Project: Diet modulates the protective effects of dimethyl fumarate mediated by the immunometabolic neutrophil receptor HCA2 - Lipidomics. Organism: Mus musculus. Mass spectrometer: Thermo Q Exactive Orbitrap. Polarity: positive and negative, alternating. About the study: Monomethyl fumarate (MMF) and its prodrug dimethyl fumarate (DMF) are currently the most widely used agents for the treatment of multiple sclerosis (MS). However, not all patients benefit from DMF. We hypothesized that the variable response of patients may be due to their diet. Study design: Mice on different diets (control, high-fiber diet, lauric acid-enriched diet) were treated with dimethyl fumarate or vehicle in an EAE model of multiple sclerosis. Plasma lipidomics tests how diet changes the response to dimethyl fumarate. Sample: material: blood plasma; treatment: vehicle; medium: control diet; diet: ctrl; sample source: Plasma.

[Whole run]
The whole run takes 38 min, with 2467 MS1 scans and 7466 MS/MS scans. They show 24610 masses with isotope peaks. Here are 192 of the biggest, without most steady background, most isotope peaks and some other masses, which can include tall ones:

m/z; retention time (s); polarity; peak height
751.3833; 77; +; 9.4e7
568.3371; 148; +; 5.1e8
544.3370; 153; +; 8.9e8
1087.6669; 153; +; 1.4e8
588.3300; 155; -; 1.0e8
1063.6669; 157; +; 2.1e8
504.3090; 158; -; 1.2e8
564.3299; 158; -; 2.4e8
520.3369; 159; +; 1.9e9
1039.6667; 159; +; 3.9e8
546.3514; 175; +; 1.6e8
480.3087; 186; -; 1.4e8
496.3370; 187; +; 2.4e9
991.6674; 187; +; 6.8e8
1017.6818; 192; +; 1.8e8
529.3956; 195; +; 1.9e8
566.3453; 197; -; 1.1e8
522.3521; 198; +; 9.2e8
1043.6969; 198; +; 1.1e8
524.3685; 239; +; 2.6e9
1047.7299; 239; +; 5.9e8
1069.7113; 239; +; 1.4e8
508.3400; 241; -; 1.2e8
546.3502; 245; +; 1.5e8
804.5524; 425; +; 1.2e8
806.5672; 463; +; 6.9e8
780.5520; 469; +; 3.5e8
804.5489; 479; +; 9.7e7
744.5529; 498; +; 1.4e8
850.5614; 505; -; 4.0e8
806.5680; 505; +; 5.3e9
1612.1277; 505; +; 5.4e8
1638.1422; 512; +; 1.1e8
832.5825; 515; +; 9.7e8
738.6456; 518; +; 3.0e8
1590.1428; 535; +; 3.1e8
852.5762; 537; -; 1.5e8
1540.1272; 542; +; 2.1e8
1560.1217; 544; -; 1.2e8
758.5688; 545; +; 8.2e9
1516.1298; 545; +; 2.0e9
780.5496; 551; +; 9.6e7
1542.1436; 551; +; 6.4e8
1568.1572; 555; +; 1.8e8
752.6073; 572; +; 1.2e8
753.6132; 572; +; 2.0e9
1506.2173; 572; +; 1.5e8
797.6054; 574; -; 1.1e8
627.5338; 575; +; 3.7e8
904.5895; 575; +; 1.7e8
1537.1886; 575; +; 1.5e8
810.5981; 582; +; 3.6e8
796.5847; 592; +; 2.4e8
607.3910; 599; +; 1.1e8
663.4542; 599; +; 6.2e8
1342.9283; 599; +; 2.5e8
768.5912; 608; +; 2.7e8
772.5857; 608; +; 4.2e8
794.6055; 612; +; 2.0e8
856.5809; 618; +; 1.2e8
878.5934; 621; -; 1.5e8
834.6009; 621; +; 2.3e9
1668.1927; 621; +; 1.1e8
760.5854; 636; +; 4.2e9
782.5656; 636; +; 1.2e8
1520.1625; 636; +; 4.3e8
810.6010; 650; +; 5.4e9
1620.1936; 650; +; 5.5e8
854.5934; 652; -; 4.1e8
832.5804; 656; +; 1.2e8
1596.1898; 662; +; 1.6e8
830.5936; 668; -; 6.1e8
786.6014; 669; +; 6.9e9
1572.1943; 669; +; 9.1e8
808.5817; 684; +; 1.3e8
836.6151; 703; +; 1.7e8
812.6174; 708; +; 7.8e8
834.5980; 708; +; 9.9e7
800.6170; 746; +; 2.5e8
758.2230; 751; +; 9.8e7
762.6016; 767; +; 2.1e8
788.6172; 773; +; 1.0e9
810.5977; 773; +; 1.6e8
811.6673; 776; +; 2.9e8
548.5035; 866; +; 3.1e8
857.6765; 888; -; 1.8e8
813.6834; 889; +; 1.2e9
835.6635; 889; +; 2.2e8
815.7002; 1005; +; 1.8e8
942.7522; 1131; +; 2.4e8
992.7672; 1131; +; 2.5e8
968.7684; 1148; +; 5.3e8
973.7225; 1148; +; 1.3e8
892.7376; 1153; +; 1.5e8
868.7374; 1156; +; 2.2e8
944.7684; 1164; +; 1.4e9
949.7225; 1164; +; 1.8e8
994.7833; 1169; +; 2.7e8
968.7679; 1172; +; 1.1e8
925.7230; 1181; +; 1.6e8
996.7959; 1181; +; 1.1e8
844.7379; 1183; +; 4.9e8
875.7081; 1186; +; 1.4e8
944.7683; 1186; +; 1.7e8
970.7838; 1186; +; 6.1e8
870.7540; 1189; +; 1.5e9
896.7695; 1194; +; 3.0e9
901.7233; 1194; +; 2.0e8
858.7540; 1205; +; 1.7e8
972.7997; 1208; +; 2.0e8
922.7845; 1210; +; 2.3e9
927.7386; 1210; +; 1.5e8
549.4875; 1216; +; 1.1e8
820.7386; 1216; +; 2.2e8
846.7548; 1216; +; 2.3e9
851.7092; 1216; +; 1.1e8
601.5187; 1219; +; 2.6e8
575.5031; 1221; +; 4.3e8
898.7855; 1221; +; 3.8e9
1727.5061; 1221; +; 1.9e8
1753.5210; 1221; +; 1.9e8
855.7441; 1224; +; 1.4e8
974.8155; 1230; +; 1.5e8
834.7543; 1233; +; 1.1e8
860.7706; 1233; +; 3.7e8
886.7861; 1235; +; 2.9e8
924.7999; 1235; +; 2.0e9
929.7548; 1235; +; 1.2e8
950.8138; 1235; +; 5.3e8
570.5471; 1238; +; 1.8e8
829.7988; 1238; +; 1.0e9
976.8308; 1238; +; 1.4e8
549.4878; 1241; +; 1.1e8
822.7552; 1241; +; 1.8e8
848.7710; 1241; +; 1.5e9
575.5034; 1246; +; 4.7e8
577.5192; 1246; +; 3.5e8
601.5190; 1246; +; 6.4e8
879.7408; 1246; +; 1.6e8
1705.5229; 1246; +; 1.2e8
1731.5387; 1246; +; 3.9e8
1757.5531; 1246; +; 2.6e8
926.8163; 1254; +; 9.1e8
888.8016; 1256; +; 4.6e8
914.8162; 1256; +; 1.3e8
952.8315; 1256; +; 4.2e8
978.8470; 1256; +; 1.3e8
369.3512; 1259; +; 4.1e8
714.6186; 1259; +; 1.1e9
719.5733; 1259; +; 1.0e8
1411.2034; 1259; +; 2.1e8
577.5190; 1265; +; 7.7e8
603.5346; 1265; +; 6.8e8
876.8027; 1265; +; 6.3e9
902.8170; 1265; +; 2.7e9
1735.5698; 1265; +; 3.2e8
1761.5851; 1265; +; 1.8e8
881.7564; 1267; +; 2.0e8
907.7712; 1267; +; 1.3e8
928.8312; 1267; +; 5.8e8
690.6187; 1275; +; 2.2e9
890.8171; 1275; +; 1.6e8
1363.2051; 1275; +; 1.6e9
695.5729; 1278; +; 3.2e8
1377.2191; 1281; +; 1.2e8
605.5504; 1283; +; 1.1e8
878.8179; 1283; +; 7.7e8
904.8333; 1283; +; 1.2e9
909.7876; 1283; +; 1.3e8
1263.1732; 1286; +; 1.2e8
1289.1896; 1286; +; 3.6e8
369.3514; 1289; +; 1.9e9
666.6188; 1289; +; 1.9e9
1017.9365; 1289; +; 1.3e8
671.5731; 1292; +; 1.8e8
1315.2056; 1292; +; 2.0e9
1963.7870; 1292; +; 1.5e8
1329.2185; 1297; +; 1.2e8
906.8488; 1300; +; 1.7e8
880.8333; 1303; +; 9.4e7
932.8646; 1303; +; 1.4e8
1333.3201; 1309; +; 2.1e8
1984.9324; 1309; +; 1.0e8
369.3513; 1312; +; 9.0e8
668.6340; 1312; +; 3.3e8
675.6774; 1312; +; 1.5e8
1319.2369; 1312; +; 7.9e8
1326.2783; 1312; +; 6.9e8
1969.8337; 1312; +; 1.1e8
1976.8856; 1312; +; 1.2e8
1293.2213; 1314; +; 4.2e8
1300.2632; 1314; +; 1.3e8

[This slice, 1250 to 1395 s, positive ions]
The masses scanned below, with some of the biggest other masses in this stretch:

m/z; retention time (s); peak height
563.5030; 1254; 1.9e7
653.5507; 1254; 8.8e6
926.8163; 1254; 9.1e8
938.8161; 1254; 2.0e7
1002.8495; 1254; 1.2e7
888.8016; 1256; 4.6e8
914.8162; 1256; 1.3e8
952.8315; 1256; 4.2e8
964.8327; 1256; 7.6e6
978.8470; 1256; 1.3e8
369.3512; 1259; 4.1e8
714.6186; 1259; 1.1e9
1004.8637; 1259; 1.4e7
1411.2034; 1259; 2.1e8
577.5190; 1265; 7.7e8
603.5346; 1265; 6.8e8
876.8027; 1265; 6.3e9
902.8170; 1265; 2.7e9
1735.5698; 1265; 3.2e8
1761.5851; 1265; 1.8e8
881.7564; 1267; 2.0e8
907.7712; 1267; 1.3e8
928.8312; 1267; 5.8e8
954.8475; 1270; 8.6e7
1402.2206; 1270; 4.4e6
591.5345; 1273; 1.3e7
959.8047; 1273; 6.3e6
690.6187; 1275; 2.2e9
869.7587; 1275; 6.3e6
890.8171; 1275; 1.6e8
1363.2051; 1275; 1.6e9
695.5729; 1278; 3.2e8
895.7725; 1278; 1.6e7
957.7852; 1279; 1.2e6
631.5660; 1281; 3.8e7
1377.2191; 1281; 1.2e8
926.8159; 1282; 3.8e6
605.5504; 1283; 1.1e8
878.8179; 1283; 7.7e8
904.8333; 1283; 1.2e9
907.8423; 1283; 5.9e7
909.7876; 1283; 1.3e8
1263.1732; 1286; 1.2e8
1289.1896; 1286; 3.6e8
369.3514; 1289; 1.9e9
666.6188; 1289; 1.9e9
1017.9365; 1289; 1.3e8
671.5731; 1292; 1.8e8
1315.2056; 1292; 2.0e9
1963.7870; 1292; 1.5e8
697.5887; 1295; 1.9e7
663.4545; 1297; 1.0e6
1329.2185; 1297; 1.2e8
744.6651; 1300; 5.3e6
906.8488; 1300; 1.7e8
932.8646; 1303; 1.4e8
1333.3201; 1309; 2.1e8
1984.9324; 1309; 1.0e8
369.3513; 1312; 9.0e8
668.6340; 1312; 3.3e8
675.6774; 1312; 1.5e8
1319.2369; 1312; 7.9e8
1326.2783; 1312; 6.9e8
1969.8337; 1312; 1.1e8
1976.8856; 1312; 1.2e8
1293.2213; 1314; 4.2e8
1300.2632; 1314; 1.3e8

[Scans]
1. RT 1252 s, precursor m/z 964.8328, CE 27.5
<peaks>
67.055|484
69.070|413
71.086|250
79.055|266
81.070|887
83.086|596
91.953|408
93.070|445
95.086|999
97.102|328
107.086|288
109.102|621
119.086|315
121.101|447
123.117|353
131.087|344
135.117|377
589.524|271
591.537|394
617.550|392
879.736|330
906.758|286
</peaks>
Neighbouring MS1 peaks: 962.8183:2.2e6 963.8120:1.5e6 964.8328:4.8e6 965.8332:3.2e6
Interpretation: The ion is C62H110NO6+.
Peak assignments:
  906.758 = C58H100NO6+ loss of C4H10
  879.736 = C56H97NO6+•
  617.550 = C40H73O4+
  591.537 = C38H71O4+
  135.117 = C10H15+
  131.087 = C10H11+
  123.117 = C9H15+
  121.101 = C9H13+
  119.086 = C9H11+
  109.102 = C8H13+
  107.086 = C8H11+
  97.102 = C7H13+
  95.086 = C7H11+
  93.070 = C7H9+
  83.086 = C6H11+
  81.070 = C6H9+
  79.055 = C6H7+
  71.086 = C5H11+
  69.070 = C5H9+
  67.055 = C5H7+

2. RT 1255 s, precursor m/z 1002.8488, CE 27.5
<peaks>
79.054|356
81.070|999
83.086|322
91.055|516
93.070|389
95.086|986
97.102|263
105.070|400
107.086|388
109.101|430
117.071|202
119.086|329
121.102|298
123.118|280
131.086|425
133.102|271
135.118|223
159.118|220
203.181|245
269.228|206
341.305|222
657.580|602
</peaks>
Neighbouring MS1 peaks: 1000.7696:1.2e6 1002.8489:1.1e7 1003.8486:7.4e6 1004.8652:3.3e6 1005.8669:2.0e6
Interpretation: Ion C65H112NO6+, likely [M+NH4]+ of C65H108O6; structure open.
Peak assignments:
  657.580 = C43H77O4+
  341.305 = C21H41O3+
  269.228 = C20H29+
  203.181 = C15H23+
  159.118 = C12H15+
  135.118 = C10H15+
  133.102 = C10H13+
  131.086 = C10H11+
  123.118 = C9H15+
  121.102 = C9H13+
  119.086 = C9H11+
  117.071 = C9H9+
  109.101 = C8H13+
  107.086 = C8H11+
  105.070 = C8H9+
  97.102 = C7H13+
  95.086 = C7H11+
  93.070 = C7H9+
  91.055 = C7H7+
  83.086 = C6H11+
  81.070 = C6H9+
  79.054 = C6H7+

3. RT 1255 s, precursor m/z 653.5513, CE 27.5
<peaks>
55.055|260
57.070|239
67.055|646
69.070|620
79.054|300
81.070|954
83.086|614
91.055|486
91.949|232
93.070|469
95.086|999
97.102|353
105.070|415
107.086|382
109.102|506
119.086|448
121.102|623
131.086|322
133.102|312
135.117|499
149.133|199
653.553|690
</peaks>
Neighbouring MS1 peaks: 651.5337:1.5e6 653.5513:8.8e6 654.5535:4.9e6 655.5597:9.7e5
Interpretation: The ion is C43H73O4+. Likely class: Glycerolipids.
Peak assignments:
  653.553 = precursor
  149.133 = C11H17+
  135.117 = C10H15+
  133.102 = C10H13+
  131.086 = C10H11+
  121.102 = C9H13+
  119.086 = C9H11+
  109.102 = C8H13+
  107.086 = C8H11+
  105.070 = C8H9+
  97.102 = C7H13+
  95.086 = C7H11+
  93.070 = C7H9+
  91.055 = C7H7+
  83.086 = C6H11+
  81.070 = C6H9+
  79.054 = C6H7+
  69.070 = C5H9+
  67.055 = C5H7+
  57.070 = C4H9+
  55.055 = C4H7+

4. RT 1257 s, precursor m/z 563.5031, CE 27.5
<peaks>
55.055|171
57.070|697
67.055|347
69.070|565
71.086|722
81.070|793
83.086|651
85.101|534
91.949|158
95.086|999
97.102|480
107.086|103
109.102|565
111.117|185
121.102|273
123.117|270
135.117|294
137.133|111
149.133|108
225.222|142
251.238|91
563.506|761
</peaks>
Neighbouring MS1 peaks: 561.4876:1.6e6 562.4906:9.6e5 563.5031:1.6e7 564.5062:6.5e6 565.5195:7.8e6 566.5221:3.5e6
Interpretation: The ion is C36H67O4+.
Peak assignments:
  563.506 = precursor
  251.238 = C17H31O+
  225.222 = C15H29O+
  149.133 = C11H17+
  137.133 = C10H17+
  135.117 = C10H15+
  123.117 = C9H15+
  121.102 = C9H13+
  111.117 = C8H15+
  109.102 = C8H13+
  107.086 = C8H11+
  97.102 = C7H13+
  95.086 = C7H11+
  85.101 = C6H13+
  83.086 = C6H11+
  81.070 = C6H9+
  71.086 = C5H11+
  69.070 = C5H9+
  67.055 = C5H7+
  57.070 = C4H9+
  55.055 = C4H7+

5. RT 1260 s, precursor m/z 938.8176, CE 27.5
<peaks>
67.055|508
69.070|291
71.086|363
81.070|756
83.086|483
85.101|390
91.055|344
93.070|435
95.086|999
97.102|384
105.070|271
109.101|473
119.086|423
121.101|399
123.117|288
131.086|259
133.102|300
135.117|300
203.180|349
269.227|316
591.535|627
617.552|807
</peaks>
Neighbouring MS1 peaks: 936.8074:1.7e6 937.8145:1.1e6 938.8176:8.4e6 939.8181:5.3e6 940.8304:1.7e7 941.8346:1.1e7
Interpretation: [M+NH4]+ of TG 57:6, C60H104O6 (rule-based lipid annotation).
Peak assignments:
  617.552 = C40H73O4+
  591.535 = C38H71O4+
  269.227 = C20H29+
  203.180 = C15H23+
  135.117 = C10H15+
  133.102 = C10H13+
  131.086 = C10H11+
  123.117 = C9H15+
  121.101 = C9H13+
  119.086 = C9H11+
  109.101 = C8H13+
  105.070 = C8H9+
  97.102 = C7H13+
  95.086 = C7H11+
  93.070 = C7H9+
  91.055 = C7H7+
  85.101 = C6H13+
  83.086 = C6H11+
  81.070 = C6H9+
  71.086 = C5H11+
  69.070 = C5H9+
  67.055 = C5H7+

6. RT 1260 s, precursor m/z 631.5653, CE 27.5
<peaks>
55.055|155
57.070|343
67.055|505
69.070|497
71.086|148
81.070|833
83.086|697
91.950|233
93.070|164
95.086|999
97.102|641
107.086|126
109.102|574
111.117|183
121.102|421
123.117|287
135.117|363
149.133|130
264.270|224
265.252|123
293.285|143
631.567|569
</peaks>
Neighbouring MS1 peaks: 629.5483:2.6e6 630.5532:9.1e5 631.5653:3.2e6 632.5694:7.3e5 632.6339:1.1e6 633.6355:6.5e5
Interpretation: Ion C41H75O4+, likely [M+H-H2O]+ of C41H76O5; structure open.
Peak assignments:
  631.567 = precursor
  293.285 = C20H37O+
  265.252 = C18H33O+
  149.133 = C11H17+
  135.117 = C10H15+
  123.117 = C9H15+
  121.102 = C9H13+
  111.117 = C8H15+
  109.102 = C8H13+
  107.086 = C8H11+
  97.102 = C7H13+
  95.086 = C7H11+
  93.070 = C7H9+
  83.086 = C6H11+
  81.070 = C6H9+
  71.086 = C5H11+
  69.070 = C5H9+
  67.055 = C5H7+
  57.070 = C4H9+
  55.055 = C4H7+

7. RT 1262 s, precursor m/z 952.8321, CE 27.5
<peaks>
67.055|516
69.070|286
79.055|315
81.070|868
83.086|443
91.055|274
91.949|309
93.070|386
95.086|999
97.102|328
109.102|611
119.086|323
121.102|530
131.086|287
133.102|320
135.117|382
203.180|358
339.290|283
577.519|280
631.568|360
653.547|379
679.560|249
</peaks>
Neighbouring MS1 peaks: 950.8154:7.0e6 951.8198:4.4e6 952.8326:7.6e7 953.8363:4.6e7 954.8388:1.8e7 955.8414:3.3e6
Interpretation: The ion is C61H110NO6+.
Peak assignments:
  679.560 = C44H73NO4+•
  631.568 = C41H75O4+
  577.519 = C37H69O4+
  339.290 = C21H39O3+
  203.180 = C15H23+
  135.117 = C10H15+
  133.102 = C10H13+
  131.086 = C10H11+
  121.102 = C9H13+
  119.086 = C9H11+
  109.102 = C8H13+
  97.102 = C7H13+
  95.086 = C7H11+
  93.070 = C7H9+
  91.055 = C7H7+
  83.086 = C6H11+
  81.070 = C6H9+
  79.055 = C6H7+
  69.070 = C5H9+
  67.055 = C5H7+

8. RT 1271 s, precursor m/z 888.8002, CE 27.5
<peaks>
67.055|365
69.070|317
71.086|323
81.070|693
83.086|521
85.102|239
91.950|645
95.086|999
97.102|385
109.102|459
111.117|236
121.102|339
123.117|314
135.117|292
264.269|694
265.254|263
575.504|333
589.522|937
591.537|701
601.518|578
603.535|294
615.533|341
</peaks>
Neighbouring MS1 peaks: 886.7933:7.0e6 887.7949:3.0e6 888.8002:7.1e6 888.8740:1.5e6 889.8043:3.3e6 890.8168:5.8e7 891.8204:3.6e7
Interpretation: The ion is C56H106NO6+.
Peak assignments:
  615.533 = C40H71O4+
  603.535 = C39H71O4+
  601.518 = C39H69O4+
  591.537 = C38H71O4+
  589.522 = C38H69O4+
  575.504 = C37H67O4+
  265.254 = C18H33O+
  264.269 = C18H34N+
  135.117 = C10H15+
  123.117 = C9H15+
  121.102 = C9H13+
  111.117 = C8H15+
  109.102 = C8H13+
  97.102 = C7H13+
  95.086 = C7H11+
  85.102 = C6H13+
  83.086 = C6H11+
  81.070 = C6H9+
  71.086 = C5H11+
  69.070 = C5H9+
  67.055 = C5H7+

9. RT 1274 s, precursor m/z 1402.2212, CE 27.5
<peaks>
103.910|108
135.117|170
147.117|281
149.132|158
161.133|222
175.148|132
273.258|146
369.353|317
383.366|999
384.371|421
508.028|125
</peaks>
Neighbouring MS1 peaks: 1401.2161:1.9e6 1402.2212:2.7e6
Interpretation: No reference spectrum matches. Formula: undetermined. Small ions: 161.133 C12H17+, 149.132 C11H17+, 147.117 C11H15+, 135.117 C10H15+.

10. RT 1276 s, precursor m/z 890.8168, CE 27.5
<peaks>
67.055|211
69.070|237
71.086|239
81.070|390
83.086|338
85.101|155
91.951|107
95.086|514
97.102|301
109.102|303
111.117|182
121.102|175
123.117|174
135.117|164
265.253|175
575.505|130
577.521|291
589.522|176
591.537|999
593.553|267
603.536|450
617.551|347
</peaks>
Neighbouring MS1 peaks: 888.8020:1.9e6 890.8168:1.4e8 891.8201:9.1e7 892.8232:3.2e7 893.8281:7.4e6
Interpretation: [M+NH4]+ of TG 53:2, C56H104O6 (rule-based lipid annotation).
Peak assignments:
  617.551 = C40H73O4+
  603.536 = C39H71O4+
  593.553 = C38H73O4+
  591.537 = C38H71O4+
  589.522 = C38H69O4+
  577.521 = C37H69O4+
  575.505 = C37H67O4+
  265.253 = C18H33O+
  135.117 = C10H15+
  123.117 = C9H15+
  121.102 = C9H13+
  111.117 = C8H15+
  109.102 = C8H13+
  97.102 = C7H13+
  95.086 = C7H11+
  85.101 = C6H13+
  83.086 = C6H11+
  81.070 = C6H9+
  71.086 = C5H11+
  69.070 = C5H9+
  67.055 = C5H7+

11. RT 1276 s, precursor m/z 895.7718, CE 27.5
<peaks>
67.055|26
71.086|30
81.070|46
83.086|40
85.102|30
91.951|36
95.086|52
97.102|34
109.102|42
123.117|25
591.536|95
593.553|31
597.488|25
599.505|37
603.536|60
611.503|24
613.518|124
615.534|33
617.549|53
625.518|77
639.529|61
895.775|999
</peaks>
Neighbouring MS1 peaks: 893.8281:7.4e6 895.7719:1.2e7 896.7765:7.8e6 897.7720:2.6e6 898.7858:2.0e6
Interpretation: Elutes with scan 10, and the two masses fit one molecule, C56H104O6, as [M+NH4]+ there and [M+Na]+ here. The ion is then C56H104NaO6+.
Peak assignments:
  895.775 = precursor
  625.518 = C39H70NaO4+
  611.503 = C38H68NaO4+
  597.488 = C37H66NaO4+
  123.117 = C9H15+
  109.102 = C8H13+
  97.102 = C7H13+
  95.086 = C7H11+
  85.102 = C6H13+
  83.086 = C6H11+
  81.070 = C6H9+
  71.086 = C5H11+
  67.055 = C5H7+

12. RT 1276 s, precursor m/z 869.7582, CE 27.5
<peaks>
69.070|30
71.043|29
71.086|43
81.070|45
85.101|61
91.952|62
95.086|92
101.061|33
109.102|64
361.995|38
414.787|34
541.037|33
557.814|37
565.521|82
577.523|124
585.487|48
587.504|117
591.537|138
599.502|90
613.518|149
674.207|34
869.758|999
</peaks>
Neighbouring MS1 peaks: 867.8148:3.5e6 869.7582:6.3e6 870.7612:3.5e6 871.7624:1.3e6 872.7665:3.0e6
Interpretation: Ion C54H102NaO6+, likely [M+Na]+ of C54H102O6; structure open.
Peak assignments:
  869.758 = precursor
  613.518 = C38H70NaO4+
  599.502 = C37H68NaO4+
  585.487 = C36H66NaO4+
  577.523 = C37H69O4+
  109.102 = C8H13+
  101.061 = C5H9O2+
  95.086 = C7H11+
  85.101 = C6H13+
  81.070 = C6H9+
  71.086 = C5H11+
  69.070 = C5H9+

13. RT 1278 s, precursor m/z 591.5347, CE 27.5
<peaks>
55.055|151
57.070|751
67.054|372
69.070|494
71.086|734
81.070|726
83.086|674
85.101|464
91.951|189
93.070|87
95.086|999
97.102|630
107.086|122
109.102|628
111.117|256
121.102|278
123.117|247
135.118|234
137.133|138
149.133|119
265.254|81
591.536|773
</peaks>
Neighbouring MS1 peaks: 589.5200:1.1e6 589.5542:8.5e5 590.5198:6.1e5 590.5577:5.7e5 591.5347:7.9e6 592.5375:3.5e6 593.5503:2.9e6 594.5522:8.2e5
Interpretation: Appears at about the same time as scan 10, which has this ion among its fragments, so it may be a piece formed before the scan. From this scan alone: The ion is C38H71O4+.
Peak assignments:
  591.536 = precursor
  265.254 = C18H33O+
  149.133 = C11H17+
  137.133 = C10H17+
  135.118 = C10H15+
  123.117 = C9H15+
  121.102 = C9H13+
  111.117 = C8H15+
  109.102 = C8H13+
  107.086 = C8H11+
  97.102 = C7H13+
  95.086 = C7H11+
  93.070 = C7H9+
  85.101 = C6H13+
  83.086 = C6H11+
  81.070 = C6H9+
  71.086 = C5H11+
  69.070 = C5H9+
  67.054 = C5H7+
  57.070 = C4H9+
  55.055 = C4H7+

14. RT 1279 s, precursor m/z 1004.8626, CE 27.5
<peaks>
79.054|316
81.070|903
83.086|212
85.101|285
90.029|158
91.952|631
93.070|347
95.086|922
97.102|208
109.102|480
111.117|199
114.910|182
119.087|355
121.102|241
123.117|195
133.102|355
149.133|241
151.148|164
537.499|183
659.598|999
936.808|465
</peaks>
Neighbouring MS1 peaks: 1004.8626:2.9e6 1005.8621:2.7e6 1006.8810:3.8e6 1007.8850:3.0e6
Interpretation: The ion is C65H114NO6+. Likely class: Glycerolipids.
Peak assignments:
  936.808 = C60H106NO6+ loss of C5H8
  659.598 = C43H79O4+
  151.148 = C11H19+
  149.133 = C11H17+
  133.102 = C10H13+
  123.117 = C9H15+
  121.102 = C9H13+
  119.087 = C9H11+
  111.117 = C8H15+
  109.102 = C8H13+
  97.102 = C7H13+
  95.086 = C7H11+
  93.070 = C7H9+
  85.101 = C6H13+
  83.086 = C6H11+
  81.070 = C6H9+
  79.054 = C6H7+

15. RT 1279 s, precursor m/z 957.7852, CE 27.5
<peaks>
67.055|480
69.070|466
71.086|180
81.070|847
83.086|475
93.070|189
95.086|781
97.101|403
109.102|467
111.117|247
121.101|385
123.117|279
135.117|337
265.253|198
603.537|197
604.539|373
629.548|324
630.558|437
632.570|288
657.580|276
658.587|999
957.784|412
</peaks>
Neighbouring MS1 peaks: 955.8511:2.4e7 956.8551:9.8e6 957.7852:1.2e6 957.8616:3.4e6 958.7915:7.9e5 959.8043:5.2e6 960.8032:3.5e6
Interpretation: Tentative composition C61H106NaO6+.
Peak assignments:
  957.784 = precursor
  265.253 = C18H33O+
  135.117 = C10H15+
  123.117 = C9H15+
  121.101 = C9H13+
  111.117 = C8H15+
  109.102 = C8H13+
  97.101 = C7H13+
  95.086 = C7H11+
  93.070 = C7H9+
  83.086 = C6H11+
  81.070 = C6H9+
  71.086 = C5H11+
  69.070 = C5H9+
  67.055 = C5H7+

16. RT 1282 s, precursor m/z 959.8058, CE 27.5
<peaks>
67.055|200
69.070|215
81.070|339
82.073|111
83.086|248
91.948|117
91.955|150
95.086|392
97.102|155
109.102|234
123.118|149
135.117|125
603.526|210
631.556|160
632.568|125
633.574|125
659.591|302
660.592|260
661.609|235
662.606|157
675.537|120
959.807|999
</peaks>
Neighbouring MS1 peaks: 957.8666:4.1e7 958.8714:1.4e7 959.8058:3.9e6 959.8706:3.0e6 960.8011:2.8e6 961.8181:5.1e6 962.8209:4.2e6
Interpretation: Tentative composition C61H108NaO6+.
Peak assignments:
  959.807 = precursor
  675.537 = C43H72NaO4+
  662.606 = C46H78O2+•
  661.609 = C41H82NaO4+
  135.117 = C10H15+
  123.118 = C9H15+
  109.102 = C8H13+
  97.102 = C7H13+
  95.086 = C7H11+
  83.086 = C6H11+
  81.070 = C6H9+
  69.070 = C5H9+
  67.055 = C5H7+

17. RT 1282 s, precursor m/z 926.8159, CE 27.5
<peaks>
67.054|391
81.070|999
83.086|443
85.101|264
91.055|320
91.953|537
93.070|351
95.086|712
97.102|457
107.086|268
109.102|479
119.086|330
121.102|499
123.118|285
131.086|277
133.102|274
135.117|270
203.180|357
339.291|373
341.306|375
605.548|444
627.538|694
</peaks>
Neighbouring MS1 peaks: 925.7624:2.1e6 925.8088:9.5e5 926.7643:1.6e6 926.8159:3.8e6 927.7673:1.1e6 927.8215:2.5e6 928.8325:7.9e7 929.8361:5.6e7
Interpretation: The ion is C59H108NO6+.
Peak assignments:
  627.538 = C41H71O4+
  605.548 = C39H73O4+
  341.306 = C21H41O3+
  339.291 = C21H39O3+
  203.180 = C15H23+
  135.117 = C10H15+
  133.102 = C10H13+
  131.086 = C10H11+
  123.118 = C9H15+
  121.102 = C9H13+
  119.086 = C9H11+
  109.102 = C8H13+
  107.086 = C8H11+
  97.102 = C7H13+
  95.086 = C7H11+
  93.070 = C7H9+
  91.055 = C7H7+
  85.101 = C6H13+
  83.086 = C6H11+
  81.070 = C6H9+
  67.054 = C5H7+

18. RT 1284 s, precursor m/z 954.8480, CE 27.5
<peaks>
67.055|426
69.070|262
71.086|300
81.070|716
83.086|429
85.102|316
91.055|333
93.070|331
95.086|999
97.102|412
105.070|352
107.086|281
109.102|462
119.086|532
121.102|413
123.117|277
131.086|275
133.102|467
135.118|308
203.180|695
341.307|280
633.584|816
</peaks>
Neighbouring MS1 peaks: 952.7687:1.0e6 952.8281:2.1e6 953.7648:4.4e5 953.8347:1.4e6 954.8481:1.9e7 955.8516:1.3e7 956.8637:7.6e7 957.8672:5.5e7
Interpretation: Lipid: TG 58:5 (C61H108O6, [M+NH4]+).
Peak assignments:
  633.584 = C41H77O4+
  341.307 = C21H41O3+
  203.180 = C15H23+
  135.118 = C10H15+
  133.102 = C10H13+
  131.086 = C10H11+
  123.117 = C9H15+
  121.102 = C9H13+
  119.086 = C9H11+
  109.102 = C8H13+
  107.086 = C8H11+
  105.070 = C8H9+
  97.102 = C7H13+
  95.086 = C7H11+
  93.070 = C7H9+
  91.055 = C7H7+
  85.102 = C6H13+
  83.086 = C6H11+
  81.070 = C6H9+
  71.086 = C5H11+
  69.070 = C5H9+
  67.055 = C5H7+

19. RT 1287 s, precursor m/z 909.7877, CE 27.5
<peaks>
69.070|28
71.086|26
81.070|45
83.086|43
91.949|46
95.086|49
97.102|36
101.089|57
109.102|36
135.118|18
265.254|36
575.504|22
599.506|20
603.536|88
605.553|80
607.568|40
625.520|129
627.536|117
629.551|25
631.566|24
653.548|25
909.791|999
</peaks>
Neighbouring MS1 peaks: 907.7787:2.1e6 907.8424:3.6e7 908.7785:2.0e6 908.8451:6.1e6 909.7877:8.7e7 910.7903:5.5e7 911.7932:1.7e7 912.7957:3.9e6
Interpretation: Ion C57H106NaO6+, likely [M+Na]+ of C57H106O6; structure open.
Peak assignments:
  909.791 = precursor
  653.548 = C41H74NaO4+
  625.520 = C39H70NaO4+
  265.254 = C18H33O+
  135.118 = C10H15+
  109.102 = C8H13+
  97.102 = C7H13+
  95.086 = C7H11+
  83.086 = C6H11+
  81.070 = C6H9+
  71.086 = C5H11+
  69.070 = C5H9+

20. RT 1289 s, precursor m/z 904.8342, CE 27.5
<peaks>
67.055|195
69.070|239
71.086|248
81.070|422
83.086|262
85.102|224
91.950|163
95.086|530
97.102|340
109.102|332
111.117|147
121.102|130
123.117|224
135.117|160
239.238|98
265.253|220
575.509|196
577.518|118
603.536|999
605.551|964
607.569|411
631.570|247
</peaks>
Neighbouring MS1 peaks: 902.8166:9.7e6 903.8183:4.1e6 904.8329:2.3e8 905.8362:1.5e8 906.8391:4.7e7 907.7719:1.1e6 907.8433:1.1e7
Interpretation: Comes out with scan 19, and the two masses fit one molecule, C57H106O6, as [M+Na]+ there and [M+NH4]+ here. triacylglycerol; TG 54:2; C57H106O6; [M+NH4]+.
Peak assignments:
  631.570 = C41H75O4+
  607.569 = C39H75O4+
  605.551 = C39H73O4+
  603.536 = C39H71O4+
  577.518 = C37H69O4+
  575.509 = C37H67O4+
  265.253 = C18H33O+
  239.238 = C16H31O+
  135.117 = C10H15+
  123.117 = C9H15+
  121.102 = C9H13+
  111.117 = C8H15+
  109.102 = C8H13+
  97.102 = C7H13+
  95.086 = C7H11+
  85.102 = C6H13+
  83.086 = C6H11+
  81.070 = C6H9+
  71.086 = C5H11+
  69.070 = C5H9+
  67.055 = C5H7+

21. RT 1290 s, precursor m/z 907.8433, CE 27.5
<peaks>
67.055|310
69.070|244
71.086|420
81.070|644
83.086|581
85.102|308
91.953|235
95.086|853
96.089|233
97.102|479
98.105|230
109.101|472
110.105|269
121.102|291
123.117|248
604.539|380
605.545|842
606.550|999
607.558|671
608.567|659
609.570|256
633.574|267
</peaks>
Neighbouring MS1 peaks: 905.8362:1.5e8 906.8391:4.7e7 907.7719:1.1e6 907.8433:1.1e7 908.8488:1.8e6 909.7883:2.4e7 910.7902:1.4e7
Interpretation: The ion is C56H111N2O6+. This ion alone may not settle the call.
Peak assignments:
  633.574 = C40H75NO4+•
  608.567 = C38H74NO4+
  606.550 = C38H72NO4+
  605.545 = C34H73N2O6+
  123.117 = C9H15+
  121.102 = C9H13+
  109.101 = C8H13+
  97.102 = C7H13+
  95.086 = C7H11+
  85.102 = C6H13+
  83.086 = C6H11+
  81.070 = C6H9+
  71.086 = C5H11+
  69.070 = C5H9+
  67.055 = C5H7+

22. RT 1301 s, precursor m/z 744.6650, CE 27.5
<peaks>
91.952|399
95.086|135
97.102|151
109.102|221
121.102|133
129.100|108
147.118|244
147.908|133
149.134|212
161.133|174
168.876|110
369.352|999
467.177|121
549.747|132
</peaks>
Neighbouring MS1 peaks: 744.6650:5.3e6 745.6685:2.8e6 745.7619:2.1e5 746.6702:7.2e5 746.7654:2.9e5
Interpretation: cholesteryl ester; CE 24:5; C51H82O2; [M+NH4]+.
Peak assignments:
  369.352 = C27H45+
  161.133 = C12H17+
  149.134 = C11H17+
  147.118 = C11H15+
  121.102 = C9H13+
  109.102 = C8H13+
  97.102 = C7H13+
  95.086 = C7H11+

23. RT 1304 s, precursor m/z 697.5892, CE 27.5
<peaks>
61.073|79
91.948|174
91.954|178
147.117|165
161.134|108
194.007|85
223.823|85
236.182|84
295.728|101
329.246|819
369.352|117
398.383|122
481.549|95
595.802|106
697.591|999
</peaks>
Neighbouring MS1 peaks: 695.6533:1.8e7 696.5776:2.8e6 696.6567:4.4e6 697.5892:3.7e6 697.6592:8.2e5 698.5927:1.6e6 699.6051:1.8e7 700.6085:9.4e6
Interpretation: Lipid CE 20:3 (C47H78O2, [M+Na]+); chains and positions are not fixed.
Peak assignments:
  697.591 = precursor
  161.134 = C12H17+
  147.117 = C11H15+

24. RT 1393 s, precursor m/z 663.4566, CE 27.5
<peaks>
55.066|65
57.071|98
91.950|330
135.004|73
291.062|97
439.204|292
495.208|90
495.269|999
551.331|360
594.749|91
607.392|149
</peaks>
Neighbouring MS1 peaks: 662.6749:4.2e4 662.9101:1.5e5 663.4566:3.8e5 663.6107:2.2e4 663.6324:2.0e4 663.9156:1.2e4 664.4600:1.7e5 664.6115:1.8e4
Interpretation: Likely Tris(2,4-di-tert-butylphenyl)phosphate, CC(C)(C)c1ccc(OP(=O)(Oc2ccc(C(C)(C)C)cc2C(C)(C)C)Oc2ccc(C(C)(C)C)cc2C(C)(C)C)c(C(C)(C)C)c1 or a close isomer (C42H63O4P, [M+H]+).
Peak assignments:
  607.392 = C38H56O4P+ loss of C4H8
  551.331 = C34H48O4P+
  495.269 = C30H40O4P+
  439.204 = C26H32O4P+
  57.071 = C4H9+
Possible structures for C42H63O4P [M+H]+ (probability):
  37% Tris(2,4-di-tert-butylphenyl)phosphate, CC(C)(C)c1ccc(OP(=O)(Oc2ccc(C(C)(C)C)cc2C(C)(C)C)Oc2ccc(C(C)(C)C)cc2C(C)(C)C)c(C(C)(C)C)c1
  4% tris(3,5-ditert-butylphenyl) phosphate, CC(C)(C)c1cc(OP(=O)(Oc2cc(C(C)(C)C)cc(C(C)(C)C)c2)Oc2cc(C(C)(C)C)cc(C(C)(C)C)c2)cc(C(C)(C)C)c1
  59% something else

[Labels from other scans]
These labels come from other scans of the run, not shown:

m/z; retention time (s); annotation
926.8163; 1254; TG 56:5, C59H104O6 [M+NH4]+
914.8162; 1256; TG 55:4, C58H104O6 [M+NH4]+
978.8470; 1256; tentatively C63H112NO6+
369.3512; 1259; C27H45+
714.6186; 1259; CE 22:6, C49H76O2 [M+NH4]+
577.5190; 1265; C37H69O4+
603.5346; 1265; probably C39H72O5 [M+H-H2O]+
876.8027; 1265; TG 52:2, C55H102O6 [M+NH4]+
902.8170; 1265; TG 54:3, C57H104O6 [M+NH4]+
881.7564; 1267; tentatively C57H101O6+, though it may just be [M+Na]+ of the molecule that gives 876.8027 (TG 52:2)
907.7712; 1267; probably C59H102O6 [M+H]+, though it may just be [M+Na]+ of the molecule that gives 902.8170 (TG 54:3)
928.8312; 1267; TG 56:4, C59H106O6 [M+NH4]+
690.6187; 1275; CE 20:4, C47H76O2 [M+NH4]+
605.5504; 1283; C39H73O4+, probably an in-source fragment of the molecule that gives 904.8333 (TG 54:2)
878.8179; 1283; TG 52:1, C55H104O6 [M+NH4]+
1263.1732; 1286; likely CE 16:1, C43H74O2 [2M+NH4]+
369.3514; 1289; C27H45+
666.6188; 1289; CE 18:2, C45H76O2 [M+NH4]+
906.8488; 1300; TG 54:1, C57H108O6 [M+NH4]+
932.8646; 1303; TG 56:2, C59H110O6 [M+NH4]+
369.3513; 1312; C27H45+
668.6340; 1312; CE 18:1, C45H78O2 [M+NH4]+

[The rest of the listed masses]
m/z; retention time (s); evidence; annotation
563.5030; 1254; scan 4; C36H67O4+
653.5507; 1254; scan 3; C43H73O4+
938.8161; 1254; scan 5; TG 57:6, C60H104O6 [M+NH4]+
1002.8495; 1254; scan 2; probably C65H108O6 [M+NH4]+
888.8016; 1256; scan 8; C56H106NO6+
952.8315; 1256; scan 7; C61H110NO6+
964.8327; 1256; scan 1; C62H110NO6+
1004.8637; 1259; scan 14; C65H114NO6+
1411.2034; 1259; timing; probably [2M+NH4]+ of the molecule that gives 714.6186 (CE 22:6)
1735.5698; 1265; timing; probably [2M+NH4]+ of the molecule that gives 876.8027 (TG 52:2)
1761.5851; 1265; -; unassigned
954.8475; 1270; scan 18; TG 58:5, C61H108O6 [M+NH4]+
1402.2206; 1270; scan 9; unassigned
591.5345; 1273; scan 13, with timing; C38H71O4+, probably an in-source fragment of the molecule that gives 890.8171 (TG 53:2)
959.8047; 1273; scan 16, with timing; probably [M+Na]+ of the molecule that gives 954.8475 (TG 58:5)
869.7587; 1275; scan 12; probably C54H102O6 [M+Na]+
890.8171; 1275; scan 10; TG 53:2, C56H104O6 [M+NH4]+
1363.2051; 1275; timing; probably [2M+NH4]+ of the molecule that gives 690.6187 (CE 20:4)
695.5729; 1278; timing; probably [M+Na]+ of the molecule that gives 690.6187 (CE 20:4)
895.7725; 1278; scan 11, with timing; probably [M+Na]+ of the molecule that gives 890.8171 (TG 53:2)
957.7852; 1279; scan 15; tentatively C61H106NaO6+
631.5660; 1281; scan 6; probably C41H76O5 [M+H-H2O]+
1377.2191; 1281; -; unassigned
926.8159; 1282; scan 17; C59H108NO6+
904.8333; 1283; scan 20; TG 54:2, C57H106O6 [M+NH4]+
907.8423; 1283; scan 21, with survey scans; probably an isotope peak of 904.8333, and not the ion that its scan alone suggests
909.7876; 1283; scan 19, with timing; probably [M+Na]+ of the molecule that gives 904.8333 (TG 54:2)
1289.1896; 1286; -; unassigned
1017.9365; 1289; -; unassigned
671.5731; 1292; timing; probably [M+Na]+ of the molecule that gives 666.6188 (CE 18:2)
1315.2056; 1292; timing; probably [2M+NH4]+ of the molecule that gives 666.6188 (CE 18:2)
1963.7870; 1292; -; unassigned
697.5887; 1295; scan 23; CE 20:3, C47H78O2 [M+Na]+
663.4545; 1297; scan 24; likely Tris(2,4-di-tert-butylphenyl)phosphate or an isomer, C42H63O4P [M+H]+, usually a lab contaminant
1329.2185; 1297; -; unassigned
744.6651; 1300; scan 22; CE 24:5, C51H82O2 [M+NH4]+
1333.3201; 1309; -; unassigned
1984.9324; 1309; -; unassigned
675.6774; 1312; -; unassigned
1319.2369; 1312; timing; probably [2M+NH4]+ of the molecule that gives 668.6340 (CE 18:1)
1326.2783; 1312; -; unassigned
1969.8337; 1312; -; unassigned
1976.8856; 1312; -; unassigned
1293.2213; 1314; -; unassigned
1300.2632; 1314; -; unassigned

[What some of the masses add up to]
- At 1259 s, 2 masses probably come from one molecule, CE 22:6 (C49H76O2): 714.6186 [M+NH4]+ and 1411.2034 [2M+NH4]+.
- At 1265 s, 2 masses probably come from one molecule, TG 52:2 (C55H102O6): 876.8027 [M+NH4]+ and 1735.5698 [2M+NH4]+.
- At 1270 s, 2 masses probably come from one molecule, TG 58:5 (C61H108O6): 954.8475 [M+NH4]+ and 959.8047 [M+Na]+.
- At 1275 s, 3 masses probably come from one molecule, TG 53:2 (C56H104O6): 890.8171 [M+NH4]+, 895.7725 [M+Na]+ and 591.5345 fragment.
- At 1275 s, 3 masses probably come from one molecule, CE 20:4 (C47H76O2): 690.6187 [M+NH4]+, 695.5729 [M+Na]+ and 1363.2051 [2M+NH4]+.
- At 1283 s, 3 masses probably come from one molecule, TG 54:2 (C57H106O6): 904.8333 [M+NH4]+, 909.7876 [M+Na]+ and 605.5504 fragment.
- At 1289 s, 3 masses probably come from one molecule, CE 18:2 (C45H76O2): 666.6188 [M+NH4]+, 671.5731 [M+Na]+ and 1315.2056 [2M+NH4]+.
- At 1312 s, 2 masses probably come from one molecule, CE 18:1 (C45H78O2): 668.6340 [M+NH4]+ and 1319.2369 [2M+NH4]+.